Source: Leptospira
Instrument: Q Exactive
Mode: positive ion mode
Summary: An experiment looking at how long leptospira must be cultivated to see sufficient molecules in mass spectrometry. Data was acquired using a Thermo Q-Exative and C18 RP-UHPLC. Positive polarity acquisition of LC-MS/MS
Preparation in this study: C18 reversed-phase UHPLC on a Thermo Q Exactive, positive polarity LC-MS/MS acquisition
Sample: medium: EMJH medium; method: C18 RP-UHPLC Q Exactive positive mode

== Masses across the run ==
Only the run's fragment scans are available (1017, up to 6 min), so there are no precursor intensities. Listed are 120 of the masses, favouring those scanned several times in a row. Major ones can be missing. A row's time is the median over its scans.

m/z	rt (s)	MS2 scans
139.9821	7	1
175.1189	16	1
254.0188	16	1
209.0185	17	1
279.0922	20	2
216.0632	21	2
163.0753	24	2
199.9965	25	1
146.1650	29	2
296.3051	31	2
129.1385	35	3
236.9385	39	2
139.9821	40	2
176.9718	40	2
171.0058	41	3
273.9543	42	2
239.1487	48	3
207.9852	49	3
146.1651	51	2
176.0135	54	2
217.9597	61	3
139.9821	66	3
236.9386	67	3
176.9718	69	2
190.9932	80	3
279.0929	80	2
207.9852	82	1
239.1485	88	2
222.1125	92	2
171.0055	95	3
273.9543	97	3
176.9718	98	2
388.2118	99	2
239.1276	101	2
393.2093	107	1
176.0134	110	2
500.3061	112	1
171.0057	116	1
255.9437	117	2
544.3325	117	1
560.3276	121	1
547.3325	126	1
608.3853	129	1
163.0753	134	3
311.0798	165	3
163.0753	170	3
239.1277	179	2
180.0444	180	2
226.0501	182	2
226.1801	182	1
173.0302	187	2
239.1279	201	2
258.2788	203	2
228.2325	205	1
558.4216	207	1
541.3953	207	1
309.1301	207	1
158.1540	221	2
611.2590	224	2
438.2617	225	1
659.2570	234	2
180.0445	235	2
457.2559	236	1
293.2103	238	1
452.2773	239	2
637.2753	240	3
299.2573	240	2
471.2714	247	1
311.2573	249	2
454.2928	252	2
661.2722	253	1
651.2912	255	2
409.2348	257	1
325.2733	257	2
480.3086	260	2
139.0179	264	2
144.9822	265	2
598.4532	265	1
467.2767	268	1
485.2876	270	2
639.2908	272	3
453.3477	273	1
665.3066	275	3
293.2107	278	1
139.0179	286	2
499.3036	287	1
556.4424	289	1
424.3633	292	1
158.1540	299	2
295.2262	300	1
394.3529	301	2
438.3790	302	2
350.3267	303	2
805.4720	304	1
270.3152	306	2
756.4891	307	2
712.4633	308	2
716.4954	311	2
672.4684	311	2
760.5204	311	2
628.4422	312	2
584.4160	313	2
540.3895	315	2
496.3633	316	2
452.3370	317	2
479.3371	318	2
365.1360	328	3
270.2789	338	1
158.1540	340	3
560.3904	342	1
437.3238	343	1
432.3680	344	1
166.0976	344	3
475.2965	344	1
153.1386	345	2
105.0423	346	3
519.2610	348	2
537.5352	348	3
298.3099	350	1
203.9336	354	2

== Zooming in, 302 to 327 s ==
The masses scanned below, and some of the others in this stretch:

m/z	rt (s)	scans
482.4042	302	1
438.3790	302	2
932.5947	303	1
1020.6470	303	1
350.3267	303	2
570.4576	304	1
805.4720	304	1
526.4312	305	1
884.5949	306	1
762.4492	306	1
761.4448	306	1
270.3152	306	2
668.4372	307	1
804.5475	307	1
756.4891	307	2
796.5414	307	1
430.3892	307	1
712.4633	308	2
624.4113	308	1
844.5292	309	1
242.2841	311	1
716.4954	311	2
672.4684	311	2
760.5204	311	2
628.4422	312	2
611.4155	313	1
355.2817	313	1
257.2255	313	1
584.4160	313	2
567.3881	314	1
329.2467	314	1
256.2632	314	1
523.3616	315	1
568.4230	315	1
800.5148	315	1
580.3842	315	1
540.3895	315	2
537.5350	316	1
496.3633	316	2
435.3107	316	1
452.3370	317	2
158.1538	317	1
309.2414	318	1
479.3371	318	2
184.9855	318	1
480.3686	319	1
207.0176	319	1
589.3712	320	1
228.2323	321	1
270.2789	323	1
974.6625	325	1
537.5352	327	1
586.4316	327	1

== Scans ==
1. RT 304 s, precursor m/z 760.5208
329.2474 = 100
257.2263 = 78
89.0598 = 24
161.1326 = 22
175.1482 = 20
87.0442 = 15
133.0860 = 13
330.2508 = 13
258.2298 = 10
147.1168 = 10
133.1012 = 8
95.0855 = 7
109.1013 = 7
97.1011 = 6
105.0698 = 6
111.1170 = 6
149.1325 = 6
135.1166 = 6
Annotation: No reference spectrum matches. Formula: undetermined. Low-mass fragments fit 161.1326 C12H17+, 149.1325 C11H17+, 147.1168 C11H15+, 135.1166 C10H15+, 133.1012 C10H13+, 133.0860 C6H13O3+, 111.1170 C8H15+, 109.1013 C8H13+, 105.0698 C8H9+, 97.1011 C7H13+, 95.0855 C7H11+, 89.0598 C4H9O2+, 87.0442 C4H7O2+.

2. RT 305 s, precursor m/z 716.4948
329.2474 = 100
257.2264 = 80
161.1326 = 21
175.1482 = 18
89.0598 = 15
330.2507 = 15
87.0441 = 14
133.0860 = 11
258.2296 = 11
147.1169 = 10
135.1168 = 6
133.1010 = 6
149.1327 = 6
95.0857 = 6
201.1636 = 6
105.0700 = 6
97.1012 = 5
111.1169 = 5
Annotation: Ion C38H70NO11+, likely [M+NH4]+ of C38H66O11; structure open. (p = 0.75).
Chance of each structure for C38H66O11 [M+NH4]+:
  CC(C)C1=CC2=CCC3C(C)(C(=O)OCCOCCOCCOCCOCCOCCOCCOCCOCCO)CCCC3(C)C2CC1 (in silico) 0.17
  something else 0.83
Peaks:
  329.2474: C22H33O2+
  257.2264: C19H29+
  201.1636: C15H21+
  175.1482: C13H19+
  161.1326: C12H17+
  149.1327: C11H17+
  147.1169: C11H15+
  135.1168: C10H15+
  133.1010: C10H13+
  111.1169: C8H15+
  105.0700: C8H9+
  97.1012: C7H13+
  95.0857: C7H11+
  87.0441: C4H7O2+

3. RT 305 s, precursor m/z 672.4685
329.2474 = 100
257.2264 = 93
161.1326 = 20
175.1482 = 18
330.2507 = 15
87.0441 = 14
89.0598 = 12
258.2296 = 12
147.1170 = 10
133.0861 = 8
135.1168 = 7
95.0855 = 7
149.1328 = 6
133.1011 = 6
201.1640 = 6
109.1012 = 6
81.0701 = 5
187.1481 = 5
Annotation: Ion C36H66NO10+, likely [M+NH4]+ of C36H62O10; structure open. (p = 0.89).
Peaks:
  329.2474: C22H33O2+
  257.2264: C19H29+
  201.1640: C15H21+
  187.1481: C14H19+
  175.1482: C13H19+
  161.1326: C12H17+
  149.1328: C11H17+
  147.1170: C11H15+
  135.1168: C10H15+
  133.1011: C10H13+
  109.1012: C8H13+
  95.0855: C7H11+
  87.0441: C4H7O2+
  81.0701: C6H9+

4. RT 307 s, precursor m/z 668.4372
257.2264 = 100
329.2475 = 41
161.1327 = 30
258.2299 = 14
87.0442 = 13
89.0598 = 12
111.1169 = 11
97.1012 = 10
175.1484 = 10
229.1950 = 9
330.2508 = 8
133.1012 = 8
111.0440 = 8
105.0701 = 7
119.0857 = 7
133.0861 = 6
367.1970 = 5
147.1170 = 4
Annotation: Ion C36H62NO10+, likely [M+NH4]+ of C36H58O10; structure open. (p = 0.78).
Peaks:
  367.1970: C16H31O9+
  329.2475: C22H33O2+
  257.2264: C19H29+
  229.1950: C17H25+
  175.1484: C13H19+
  161.1327: C12H17+
  147.1170: C11H15+
  133.1012: C10H13+
  119.0857: C9H11+
  111.1169: C8H15+
  111.0440: C6H7O2+
  105.0701: C8H9+
  97.1012: C7H13+
  87.0442: C4H7O2+

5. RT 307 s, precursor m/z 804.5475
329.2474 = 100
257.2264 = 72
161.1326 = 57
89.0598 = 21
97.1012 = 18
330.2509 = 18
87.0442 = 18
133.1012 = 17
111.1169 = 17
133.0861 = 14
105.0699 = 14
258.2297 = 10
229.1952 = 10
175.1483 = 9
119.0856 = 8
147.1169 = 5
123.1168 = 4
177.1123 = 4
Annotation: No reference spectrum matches. Formula: undetermined. Low-mass fragments fit 161.1326 C12H17+, 133.1012 C10H13+, 133.0861 C6H13O3+, 119.0856 C9H11+, 111.1169 C8H15+, 105.0699 C8H9+, 97.1012 C7H13+, 89.0598 C4H9O2+, 87.0442 C4H7O2+.

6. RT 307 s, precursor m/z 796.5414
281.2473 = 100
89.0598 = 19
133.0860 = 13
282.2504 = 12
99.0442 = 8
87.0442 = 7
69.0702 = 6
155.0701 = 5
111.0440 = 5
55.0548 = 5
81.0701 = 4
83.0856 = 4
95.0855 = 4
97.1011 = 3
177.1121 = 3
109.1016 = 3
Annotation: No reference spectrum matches. Formula: undetermined. Low-mass fragments fit 133.0860 C6H13O3+, 99.0442 C5H7O2+, 89.0598 C4H9O2+, 87.0442 C4H7O2+, 69.0702 C5H9+.

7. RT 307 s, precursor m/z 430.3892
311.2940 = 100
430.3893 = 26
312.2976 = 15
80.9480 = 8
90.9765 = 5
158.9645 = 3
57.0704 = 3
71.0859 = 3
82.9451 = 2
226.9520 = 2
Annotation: Tentatively bis(2-hydroxyethyl)-methyl-(2-octadecanoyloxyethyl)azanium, CCCCCCCCCCCCCCCCCC(=O)OCC[N+](C)(CCO)CCO or a related isomer (C25H52NO4, [M]+). (p = 0.60).
Peaks:
  430.3893: C25H52NO4+ precursor
  311.2940: C20H39O2+ loss of C5H13NO2

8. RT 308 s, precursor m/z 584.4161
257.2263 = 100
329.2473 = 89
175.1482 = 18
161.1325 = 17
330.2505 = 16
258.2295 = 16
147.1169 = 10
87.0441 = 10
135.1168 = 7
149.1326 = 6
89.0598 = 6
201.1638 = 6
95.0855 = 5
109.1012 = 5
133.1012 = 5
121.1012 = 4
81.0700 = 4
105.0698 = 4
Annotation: Ion C32H58NO8+, likely [M+NH4]+ of C32H54O8; structure open. (p = 0.77).
Peaks:
  257.2263: C19H29+
  201.1638: C15H21+
  175.1482: C13H19+
  161.1325: C12H17+
  149.1326: C11H17+
  147.1169: C11H15+
  135.1168: C10H15+
  133.1012: C10H13+
  121.1012: C9H13+
  109.1012: C8H13+
  105.0698: C8H9+
  95.0855: C7H11+
  87.0441: C4H7O2+
  81.0700: C6H9+

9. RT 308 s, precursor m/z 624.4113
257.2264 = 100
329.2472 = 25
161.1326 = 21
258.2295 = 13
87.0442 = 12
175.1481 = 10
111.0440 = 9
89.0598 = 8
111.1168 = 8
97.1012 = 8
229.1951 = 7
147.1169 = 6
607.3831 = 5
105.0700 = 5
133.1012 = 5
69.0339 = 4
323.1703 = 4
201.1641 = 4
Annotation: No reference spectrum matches. Candidate ion formulas, none certain: C34H58NO9+, score 0.81. If right, neutral C34H54O9, [M+NH4]+. Assuming C34H58NO9+: assigned ions: 607.3831 C34H55O9+, 329.2472 C22H33O2+, 323.1703 C14H27O8+, 257.2264 C19H29+, 229.1951 C17H25+, 201.1641 C15H21+, 175.1481 C13H19+, 161.1326 C12H17+, 147.1169 C11H15+, 133.1012 C10H13+, 111.1168 C8H15+, 111.0440 C6H7O2+, 105.0700 C8H9+, 97.1012 C7H13+, 87.0442 C4H7O2+, 69.0339 C4H5O+.

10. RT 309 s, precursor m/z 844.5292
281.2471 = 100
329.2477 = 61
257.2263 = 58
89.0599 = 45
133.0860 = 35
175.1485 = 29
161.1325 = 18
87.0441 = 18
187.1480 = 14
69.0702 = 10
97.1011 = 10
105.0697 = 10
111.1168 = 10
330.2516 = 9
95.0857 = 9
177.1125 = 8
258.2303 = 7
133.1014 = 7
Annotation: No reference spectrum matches. Formula: undetermined. Low-mass fragments fit 161.1325 C12H17+, 133.1014 C10H13+, 133.0860 C6H13O3+, 111.1168 C8H15+, 105.0697 C8H9+, 97.1011 C7H13+, 95.0857 C7H11+, 89.0599 C4H9O2+, 87.0441 C4H7O2+, 69.0702 C5H9+.

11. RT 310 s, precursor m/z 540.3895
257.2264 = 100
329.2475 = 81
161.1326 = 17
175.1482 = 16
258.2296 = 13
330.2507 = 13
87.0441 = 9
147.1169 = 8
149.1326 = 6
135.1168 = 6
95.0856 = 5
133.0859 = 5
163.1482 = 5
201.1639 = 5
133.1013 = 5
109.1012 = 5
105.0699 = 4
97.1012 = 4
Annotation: Tentatively CC(C)C1=CC2=CCC3C(C)(C(=O)OCCOCCOCCOCCOCCO)CCCC3(C)C2CC1 (C30H50O7, [M+NH4]+). (p = 0.69).
Chance of each structure for C30H50O7 [M+NH4]+:
  CC(C)C1=CC2=CCC3C(C)(C(=O)OCCOCCOCCOCCOCCO)CCCC3(C)C2CC1 0.69
  something else 0.31
Peaks:
  257.2264: C19H29+
  201.1639: C15H21+
  175.1482: C13H19+
  163.1482: C12H19+
  161.1326: C12H17+
  149.1326: C11H17+
  147.1169: C11H15+
  135.1168: C10H15+
  133.1013: C10H13+
  109.1012: C8H13+
  105.0699: C8H9+
  97.1012: C7H13+
  95.0856: C7H11+
  87.0441: C4H7O2+

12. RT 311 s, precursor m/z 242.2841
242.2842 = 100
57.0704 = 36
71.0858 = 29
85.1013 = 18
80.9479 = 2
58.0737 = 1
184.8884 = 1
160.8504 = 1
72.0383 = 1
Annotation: Composition C16H36N+; not identified further. (p = 1.00). Class: Organonitrogen compounds.
Peaks:
  242.2842: C16H36N+ precursor
  85.1013: C6H13+ loss of C10H23N
  71.0858: C5H11+ loss of C11H25N
  57.0704: C4H9+ loss of C12H27N

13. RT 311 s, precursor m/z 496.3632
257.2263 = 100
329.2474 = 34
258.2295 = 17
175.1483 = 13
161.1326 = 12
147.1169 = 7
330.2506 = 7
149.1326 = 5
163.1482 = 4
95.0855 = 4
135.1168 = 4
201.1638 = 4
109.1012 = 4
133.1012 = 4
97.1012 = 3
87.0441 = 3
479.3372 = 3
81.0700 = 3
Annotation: Ion C28H50NO6+, likely [M+NH4]+ of C28H46O6; structure open. (p = 0.93). Class: Prenol lipids.
Chance of each structure for C28H46O6 [M+NH4]+:
  CC(C)C1=CC2=CCC3C(C)(C(=O)OCCOCCOCCOCCO)CCCC3(C)C2CC1 (in silico) 0.07
  C=CC1(C)CCC2C(=CCC3C(C)(C(=O)OCCOCCOCCOCCO)CCCC23C)C1 (in silico) 0.06
  something else 0.87
Peaks:
  257.2263: C19H29+
  175.1483: C13H19+
  163.1482: C12H19+
  161.1326: C12H17+
  149.1326: C11H17+
  147.1169: C11H15+
  135.1168: C10H15+
  95.0855: C7H11+

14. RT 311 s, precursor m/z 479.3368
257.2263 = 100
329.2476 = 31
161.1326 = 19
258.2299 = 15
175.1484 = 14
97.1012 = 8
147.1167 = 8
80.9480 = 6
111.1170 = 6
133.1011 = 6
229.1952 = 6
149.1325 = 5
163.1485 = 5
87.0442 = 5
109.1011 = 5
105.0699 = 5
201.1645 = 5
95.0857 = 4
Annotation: Appears at about the same time as scan 13, and together they fit one molecule, C28H46O6, as [M+NH4]+ there and [M+H]+ here. That would make the ion C28H47O6+.
Peaks:
  329.2476: C22H33O2+ loss of C6H14O4
  257.2263: C19H29+
  229.1952: C17H25+
  201.1645: C15H21+
  175.1484: C13H19+
  163.1485: C12H19+
  161.1326: C12H17+
  149.1325: C11H17+
  147.1167: C11H15+
  133.1011: C10H13+
  111.1170: C8H15+
  109.1011: C8H13+
  105.0699: C8H9+
  97.1012: C7H13+
  95.0857: C7H11+
  87.0442: C4H7O2+

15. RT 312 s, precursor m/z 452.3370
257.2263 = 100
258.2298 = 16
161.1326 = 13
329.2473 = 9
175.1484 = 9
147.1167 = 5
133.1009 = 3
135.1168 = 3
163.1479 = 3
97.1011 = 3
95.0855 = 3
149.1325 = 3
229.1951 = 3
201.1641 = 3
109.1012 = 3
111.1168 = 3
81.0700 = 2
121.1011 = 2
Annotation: Ion C26H46NO5+, likely [M+NH4]+ of C26H42O5; structure open. (p = 1.00).
Chance of each structure for C26H42O5 [M+NH4]+:
  CC(C)C1=CC2=CCC3C(C)(C(=O)OCCOCCOCCO)CCCC3(C)C2CC1 0.21
  C=CC1(C)CCC2C(=CCC3C(C)(C(=O)OCCOCCOCCO)CCCC23C)C1 0.18
  something else 0.61
Peaks:
  257.2263: C19H29+ loss of C7H17NO5
  175.1484: C13H19+
  161.1326: C12H17+
  147.1167: C11H15+

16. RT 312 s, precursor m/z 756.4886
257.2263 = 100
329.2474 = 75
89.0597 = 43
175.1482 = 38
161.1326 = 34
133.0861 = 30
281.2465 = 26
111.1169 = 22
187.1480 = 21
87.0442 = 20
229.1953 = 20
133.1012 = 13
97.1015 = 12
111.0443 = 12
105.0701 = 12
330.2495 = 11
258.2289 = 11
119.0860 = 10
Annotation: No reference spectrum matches. Formula: undetermined. Low-mass fragments fit 161.1326 C12H17+, 133.1012 C10H13+, 133.0861 C6H13O3+, 119.0860 C9H11+, 111.1169 C8H15+, 111.0443 C6H7O2+, 105.0701 C8H9+, 97.1015 C7H13+, 89.0597 C4H9O2+, 87.0442 C4H7O2+.

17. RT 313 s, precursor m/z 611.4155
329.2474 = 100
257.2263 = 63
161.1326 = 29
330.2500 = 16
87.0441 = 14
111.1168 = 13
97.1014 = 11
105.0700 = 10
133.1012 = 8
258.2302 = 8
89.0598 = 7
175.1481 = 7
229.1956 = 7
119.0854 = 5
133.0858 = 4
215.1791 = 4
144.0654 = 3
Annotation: Ion C34H59O9+, likely [M+H]+ of C34H58O9; structure open. (p = 0.71).
Peaks:
  329.2474: C22H33O2+
  257.2263: C19H29+
  229.1956: C17H25+
  175.1481: C13H19+
  161.1326: C12H17+
  133.1012: C10H13+
  119.0854: C9H11+
  111.1168: C8H15+
  105.0700: C8H9+
  97.1014: C7H13+
  87.0441: C4H7O2+

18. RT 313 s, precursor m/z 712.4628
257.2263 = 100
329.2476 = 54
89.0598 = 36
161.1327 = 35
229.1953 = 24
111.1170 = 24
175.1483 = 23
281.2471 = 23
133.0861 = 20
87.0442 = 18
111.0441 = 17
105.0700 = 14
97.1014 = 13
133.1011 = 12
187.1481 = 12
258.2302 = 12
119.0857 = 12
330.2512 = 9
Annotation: Precursor ion composition C38H66NO11+; no structure assigned.
Peaks:
  329.2476: C22H33O2+
  281.2471: C18H33O2+
  257.2263: C19H29+
  229.1953: C17H25+
  187.1481: C14H19+
  175.1483: C13H19+
  161.1327: C12H17+
  133.1011: C10H13+
  119.0857: C9H11+
  111.1170: C8H15+
  111.0441: C6H7O2+
  105.0700: C8H9+
  97.1014: C7H13+
  87.0442: C4H7O2+

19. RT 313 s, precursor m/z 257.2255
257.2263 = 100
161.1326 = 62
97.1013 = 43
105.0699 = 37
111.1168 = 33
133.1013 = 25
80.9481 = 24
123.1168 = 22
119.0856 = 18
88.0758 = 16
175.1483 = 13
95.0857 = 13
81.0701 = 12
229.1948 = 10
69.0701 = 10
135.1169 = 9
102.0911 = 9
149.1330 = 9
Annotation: Composition C19H29+; not identified further. (p = 0.99).
Peaks:
  257.2263: C19H29+ precursor
  229.1948: C17H25+ loss of C2H4
  175.1483: C13H19+ loss of C6H10
  161.1326: C12H17+ loss of C7H12
  149.1330: C11H17+ loss of C8H12
  135.1169: C10H15+ loss of C9H14
  133.1013: C10H13+ loss of C9H16
  123.1168: C9H15+ loss of C10H14
  119.0856: C9H11+ loss of C10H18
  111.1168: C8H15+ loss of C11H14
  105.0699: C8H9+ loss of C11H20
  97.1013: C7H13+ loss of C12H16
  95.0857: C7H11+ loss of C12H18
  81.0701: C6H9+ loss of C13H20
  69.0701: C5H9+ loss of C14H20

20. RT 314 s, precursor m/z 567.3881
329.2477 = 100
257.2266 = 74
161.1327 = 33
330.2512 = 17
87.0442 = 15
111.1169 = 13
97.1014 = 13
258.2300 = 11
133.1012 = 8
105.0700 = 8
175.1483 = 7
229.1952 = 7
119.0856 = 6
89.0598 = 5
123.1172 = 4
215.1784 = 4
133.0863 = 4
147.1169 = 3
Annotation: Elutes with scan 8, and the two masses fit one molecule, C32H54O8, as [M+NH4]+ there and [M+H]+ here. From this scan alone: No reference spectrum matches. Formula: undetermined. Low-mass fragments fit 161.1327 C12H17+, 133.1012 C10H13+, 119.0856 C9H11+, 111.1169 C8H15+, 105.0700 C8H9+, 97.1014 C7H13+, 87.0442 C4H7O2+.

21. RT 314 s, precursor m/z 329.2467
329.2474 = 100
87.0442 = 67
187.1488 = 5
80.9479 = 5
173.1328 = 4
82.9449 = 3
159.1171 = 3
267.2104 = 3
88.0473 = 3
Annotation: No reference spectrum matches. Candidate ion formulas, none certain: C22H33O2+, score 0.47. Low-mass fragments fit 173.1328 C13H17+, 87.0442 C4H7O2+.

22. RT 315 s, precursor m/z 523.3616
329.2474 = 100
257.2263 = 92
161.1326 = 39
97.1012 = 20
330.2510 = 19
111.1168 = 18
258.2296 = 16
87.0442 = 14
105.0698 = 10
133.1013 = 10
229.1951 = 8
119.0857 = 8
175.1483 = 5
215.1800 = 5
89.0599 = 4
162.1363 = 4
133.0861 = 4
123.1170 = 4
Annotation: Comes out with scan 11, and together they fit one molecule, C30H50O7, as [M+NH4]+ there and [M+H]+ here. That would make the ion C30H51O7+.
Peaks:
  329.2474: C22H33O2+ loss of C8H18O5
  257.2263: C19H29+
  229.1951: C17H25+
  215.1800: C16H23+
  175.1483: C13H19+
  161.1326: C12H17+
  133.1013: C10H13+
  119.0857: C9H11+
  111.1168: C8H15+
  105.0698: C8H9+
  97.1012: C7H13+
  87.0442: C4H7O2+

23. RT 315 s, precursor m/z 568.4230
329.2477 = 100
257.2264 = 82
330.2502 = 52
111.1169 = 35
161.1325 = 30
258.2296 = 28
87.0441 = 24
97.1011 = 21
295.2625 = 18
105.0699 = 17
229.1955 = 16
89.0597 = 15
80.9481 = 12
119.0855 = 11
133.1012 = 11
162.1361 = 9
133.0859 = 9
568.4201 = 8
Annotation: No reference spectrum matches. Formula: undetermined. Low-mass fragments fit 161.1325 C12H17+, 133.1012 C10H13+, 133.0859 C6H13O3+, 119.0855 C9H11+, 111.1169 C8H15+, 105.0699 C8H9+, 97.1011 C7H13+, 89.0597 C4H9O2+, 87.0441 C4H7O2+.

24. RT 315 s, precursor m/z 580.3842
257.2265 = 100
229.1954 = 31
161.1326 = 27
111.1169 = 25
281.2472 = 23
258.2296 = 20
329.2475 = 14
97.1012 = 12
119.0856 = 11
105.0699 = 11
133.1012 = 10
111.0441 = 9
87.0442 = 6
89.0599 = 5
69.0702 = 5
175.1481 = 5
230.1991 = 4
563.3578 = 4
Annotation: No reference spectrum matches. Formula: undetermined. Low-mass fragments fit 161.1326 C12H17+, 133.1012 C10H13+, 119.0856 C9H11+, 111.1169 C8H15+, 111.0441 C6H7O2+, 105.0699 C8H9+, 97.1012 C7H13+, 89.0599 C4H9O2+, 87.0442 C4H7O2+, 69.0702 C5H9+.

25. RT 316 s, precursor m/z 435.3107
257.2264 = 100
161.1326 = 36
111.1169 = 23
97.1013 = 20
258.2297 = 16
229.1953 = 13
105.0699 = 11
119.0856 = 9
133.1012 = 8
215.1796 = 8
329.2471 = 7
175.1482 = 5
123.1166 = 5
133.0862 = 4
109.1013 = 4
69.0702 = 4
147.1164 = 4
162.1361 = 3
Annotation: Comes out with scan 15, and the two masses fit one molecule, C26H42O5, as [M+NH4]+ there and [M+H]+ here. So this ion is probably C26H43O5+.
Peaks:
  329.2471: C22H33O2+ loss of C4H10O3
  257.2264: C19H29+ loss of C7H14O5
  229.1953: C17H25+
  215.1796: C16H23+
  175.1482: C13H19+
  161.1326: C12H17+
  133.1012: C10H13+
  123.1166: C9H15+
  119.0856: C9H11+
  111.1169: C8H15+
  105.0699: C8H9+
  97.1013: C7H13+

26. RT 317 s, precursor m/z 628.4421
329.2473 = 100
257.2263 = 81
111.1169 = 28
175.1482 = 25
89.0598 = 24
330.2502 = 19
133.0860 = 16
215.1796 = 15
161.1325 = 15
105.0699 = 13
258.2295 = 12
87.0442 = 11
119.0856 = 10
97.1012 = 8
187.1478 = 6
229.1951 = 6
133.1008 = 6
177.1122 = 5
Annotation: Appears at about the same time as scan 17, and the two masses fit one molecule, C34H58O9, as [M+H]+ there and [M+NH4]+ here. The ion is then C34H62NO9+.
Chance of each structure for C34H58O9 [M+NH4]+:
  CC(C)C1=CC2=CCC3C(C)(C(=O)OCCOCCOCCOCCOCCOCCOCCO)CCCC3(C)C2CC1 (in silico) 0.17
  something else 0.83
Peaks:
  329.2473: C22H33O2+
  257.2263: C19H29+
  229.1951: C17H25+
  215.1796: C16H23+
  187.1478: C14H19+
  175.1482: C13H19+
  161.1325: C12H17+
  133.1008: C10H13+
  119.0856: C9H11+
  111.1169: C8H15+
  105.0699: C8H9+
  97.1012: C7H13+
  87.0442: C4H7O2+

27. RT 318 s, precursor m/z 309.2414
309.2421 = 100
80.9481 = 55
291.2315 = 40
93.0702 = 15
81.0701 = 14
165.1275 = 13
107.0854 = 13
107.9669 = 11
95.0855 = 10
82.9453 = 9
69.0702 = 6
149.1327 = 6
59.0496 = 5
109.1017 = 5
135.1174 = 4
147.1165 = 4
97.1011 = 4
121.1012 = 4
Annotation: Best ion formula, uncertain: C19H33O3+. (p = 0.82).
Peaks:
  309.2421: C19H33O3+ precursor
  291.2315: C19H31O2+ loss of H2O
  165.1275: C11H17O+ loss of C8H16O2
  149.1327: C11H17+ loss of C8H16O3
  147.1165: C11H15+ loss of C8H18O3
  135.1174: C10H15+ loss of C9H18O3
  121.1012: C9H13+ loss of C10H20O3
  109.1017: C8H13+
  107.0854: C8H11+
  97.1011: C7H13+
  95.0855: C7H11+
  93.0702: C7H9+
  81.0701: C6H9+
  69.0702: C5H9+
  59.0496: C3H7O+

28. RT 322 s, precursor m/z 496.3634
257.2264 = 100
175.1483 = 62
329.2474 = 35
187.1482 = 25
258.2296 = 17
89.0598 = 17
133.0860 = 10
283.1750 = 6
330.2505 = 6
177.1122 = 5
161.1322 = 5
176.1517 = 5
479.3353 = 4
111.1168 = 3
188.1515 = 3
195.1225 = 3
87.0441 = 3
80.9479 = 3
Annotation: Ion C28H50NO6+, likely [M+NH4]+ of C28H46O6; structure open. (p = 0.91). Class: Prenol lipids.
Chance of each structure for C28H46O6 [M+NH4]+:
  CC(C)C1=CC2=CCC3C(C)(C(=O)OCCOCCOCCOCCO)CCCC3(C)C2CC1 (in silico) 0.07
  C=CC1(C)CCC2C(=CCC3C(C)(C(=O)OCCOCCOCCOCCO)CCCC23C)C1 (in silico) 0.06
  something else 0.87
Peaks:
  257.2264: C19H29+
  187.1482: C14H19+
  175.1483: C13H19+
  161.1322: C12H17+

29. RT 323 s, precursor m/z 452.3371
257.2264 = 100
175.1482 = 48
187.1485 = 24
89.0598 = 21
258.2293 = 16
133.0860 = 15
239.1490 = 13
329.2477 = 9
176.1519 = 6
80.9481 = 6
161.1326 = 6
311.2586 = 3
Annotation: Ion C26H46NO5+, likely [M+NH4]+ of C26H42O5; structure open. (p = 0.94).
Chance of each structure for C26H42O5 [M+NH4]+:
  CC(C)C1=CC2=C(CC1)C1(C)CCCC(C)(C(=O)OCCOCCOCCO)C1CC2 0.39
  C=CC1(C)CCC2C(=CCC3C(C)(C(=O)OCCOCCOCCO)CCCC23C)C1 0.17
  something else 0.44
Peaks:
  257.2264: C19H29+ loss of C7H17NO5
  187.1485: C14H19+
  175.1482: C13H19+
  161.1326: C12H17+

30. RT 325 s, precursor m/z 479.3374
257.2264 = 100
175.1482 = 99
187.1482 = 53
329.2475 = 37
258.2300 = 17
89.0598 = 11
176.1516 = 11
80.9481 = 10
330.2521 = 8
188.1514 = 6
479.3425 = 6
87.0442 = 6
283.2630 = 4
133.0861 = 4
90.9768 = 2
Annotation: This mass peaks at the same time as that of scan 13, and the two masses fit one molecule, C28H46O6, as [M+NH4]+ there and [M+H]+ here. So this ion is probably C28H47O6+.
Chance of each structure for C28H46O6 [M+H]+:
  CC(C)C1=CC2=C(CC1)C1(C)CCCC(C)(C(=O)OCCOCCOCCOCCO)C1CC2 (in silico) 0.15
  something else 0.85
Peaks:
  479.3425: C28H47O6+ precursor
  329.2475: C22H33O2+ loss of C6H14O4
  283.2630: C18H35O2+ loss of C10H12O4
  257.2264: C19H29+
  187.1482: C14H19+
  175.1482: C13H19+
  87.0442: C4H7O2+

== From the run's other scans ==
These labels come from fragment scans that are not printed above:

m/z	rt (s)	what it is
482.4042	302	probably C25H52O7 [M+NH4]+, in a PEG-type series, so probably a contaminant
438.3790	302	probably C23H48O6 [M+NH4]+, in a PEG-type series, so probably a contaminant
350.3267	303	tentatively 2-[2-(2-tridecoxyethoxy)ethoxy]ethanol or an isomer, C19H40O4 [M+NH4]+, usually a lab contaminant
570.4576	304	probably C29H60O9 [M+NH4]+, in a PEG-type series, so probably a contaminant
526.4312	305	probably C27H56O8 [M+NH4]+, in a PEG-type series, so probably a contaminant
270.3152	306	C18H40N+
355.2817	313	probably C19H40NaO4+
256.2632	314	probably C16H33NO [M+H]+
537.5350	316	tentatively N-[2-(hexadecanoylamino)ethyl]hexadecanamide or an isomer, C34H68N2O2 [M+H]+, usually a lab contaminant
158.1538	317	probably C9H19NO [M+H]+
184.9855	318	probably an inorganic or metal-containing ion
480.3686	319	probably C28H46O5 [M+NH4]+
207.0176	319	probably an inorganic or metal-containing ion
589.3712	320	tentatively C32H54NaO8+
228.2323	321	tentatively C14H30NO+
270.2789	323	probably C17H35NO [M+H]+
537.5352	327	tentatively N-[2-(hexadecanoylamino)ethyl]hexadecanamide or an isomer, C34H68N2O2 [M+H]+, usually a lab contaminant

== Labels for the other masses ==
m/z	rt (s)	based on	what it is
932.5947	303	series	probably an ethoxylated polymer, in a series with steps of C2H4O
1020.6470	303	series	probably an ethoxylated polymer, in a series with steps of C2H4O
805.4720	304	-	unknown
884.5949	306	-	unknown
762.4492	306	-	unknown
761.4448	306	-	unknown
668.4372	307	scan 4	probably C36H58O10 [M+NH4]+, in a PEG-type series, so probably a contaminant
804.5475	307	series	probably an ethoxylated polymer, in a series with steps of C2H4O
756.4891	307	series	probably an ethoxylated polymer, in a series with steps of C2H4O
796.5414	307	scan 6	unknown
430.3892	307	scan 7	tentatively bis(2-hydroxyethyl)-methyl-(2-octadecanoyloxyethyl)azanium or an isomer, C25H52NO4 [M]+, usually a lab contaminant
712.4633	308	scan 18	C38H66NO11+, in a PEG-type series, so probably a contaminant
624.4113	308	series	probably an ethoxylated polymer, in a series with steps of C2H4O
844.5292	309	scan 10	unknown
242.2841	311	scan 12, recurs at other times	C16H36N+ (perhaps background, or a peak's tail)
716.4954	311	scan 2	probably C38H66O11 [M+NH4]+, in a PEG-type series, so probably a contaminant
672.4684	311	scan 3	probably C36H62O10 [M+NH4]+, in a PEG-type series, so probably a contaminant
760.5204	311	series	probably an ethoxylated polymer, in a series with steps of C2H4O
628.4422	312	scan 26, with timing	probably [M+NH4]+ of the molecule that gives 611.4155 (C34H58O9), in a PEG-type series, so probably a contaminant
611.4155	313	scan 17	probably C34H58O9 [M+H]+, in a PEG-type series, so probably a contaminant
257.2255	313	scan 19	C19H29+
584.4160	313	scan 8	probably C32H54O8 [M+NH4]+, in a PEG-type series, so probably a contaminant
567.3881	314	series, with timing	probably [M+H]+ of the molecule that gives 584.4160 (C32H54O8), in a PEG-type series, so probably a contaminant
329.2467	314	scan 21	unknown
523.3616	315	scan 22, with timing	probably [M+H]+ of the molecule that gives 540.3895 (C30H50O7), usually a lab contaminant
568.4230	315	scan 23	unknown
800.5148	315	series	probably an ethoxylated polymer, in a series with steps of C2H4O
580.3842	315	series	probably an ethoxylated polymer, in a series with steps of C2H4O
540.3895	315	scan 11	tentatively CC(C)C1=CC2=CCC3C(C)(C(=O)OCCOCCOCCOCCOCCO)CCCC3(C)C2CC1, C30H50O7 [M+NH4]+, usually a lab contaminant
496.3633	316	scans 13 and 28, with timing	probably [M+NH4]+ of the molecule that gives 479.3371 (C28H46O6), in a PEG-type series, so probably a contaminant
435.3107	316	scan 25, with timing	probably [M+H]+ of the molecule that gives 452.3370 (C26H42O5), in a PEG-type series, so probably a contaminant
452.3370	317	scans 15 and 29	probably C26H42O5 [M+NH4]+, in a PEG-type series, so probably a contaminant
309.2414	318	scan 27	tentatively C19H33O3+
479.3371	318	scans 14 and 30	probably C28H46O6 [M+H]+, in a PEG-type series, so probably a contaminant
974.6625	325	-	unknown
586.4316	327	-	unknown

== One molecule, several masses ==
- At 313 s, 2 masses probably come from one molecule, C34H58O9, in a PEG-type series, so probably a contaminant: 611.4155 [M+H]+ and 628.4422 [M+NH4]+.
- At 313 s, 2 masses probably come from one molecule, C32H54O8, in a PEG-type series, so probably a contaminant: 584.4160 [M+NH4]+ and 567.3881 [M+H]+.
- At 315 s, 2 masses probably come from one molecule, tentatively CC(C)C1=CC2=CCC3C(C)(C(=O)OCCOCCOCCOCCOCCO)CCCC3(C)C2CC1 (C30H50O7), usually a lab contaminant: 540.3895 [M+NH4]+ and 523.3616 [M+H]+.
- At 317 s, 2 masses probably come from one molecule, C26H42O5, in a PEG-type series, so probably a contaminant: 452.3370 [M+NH4]+ and 435.3107 [M+H]+.
- At 318 s, 2 masses probably come from one molecule, C28H46O6, in a PEG-type series, so probably a contaminant: 479.3371 [M+H]+ and 496.3633 [M+NH4]+.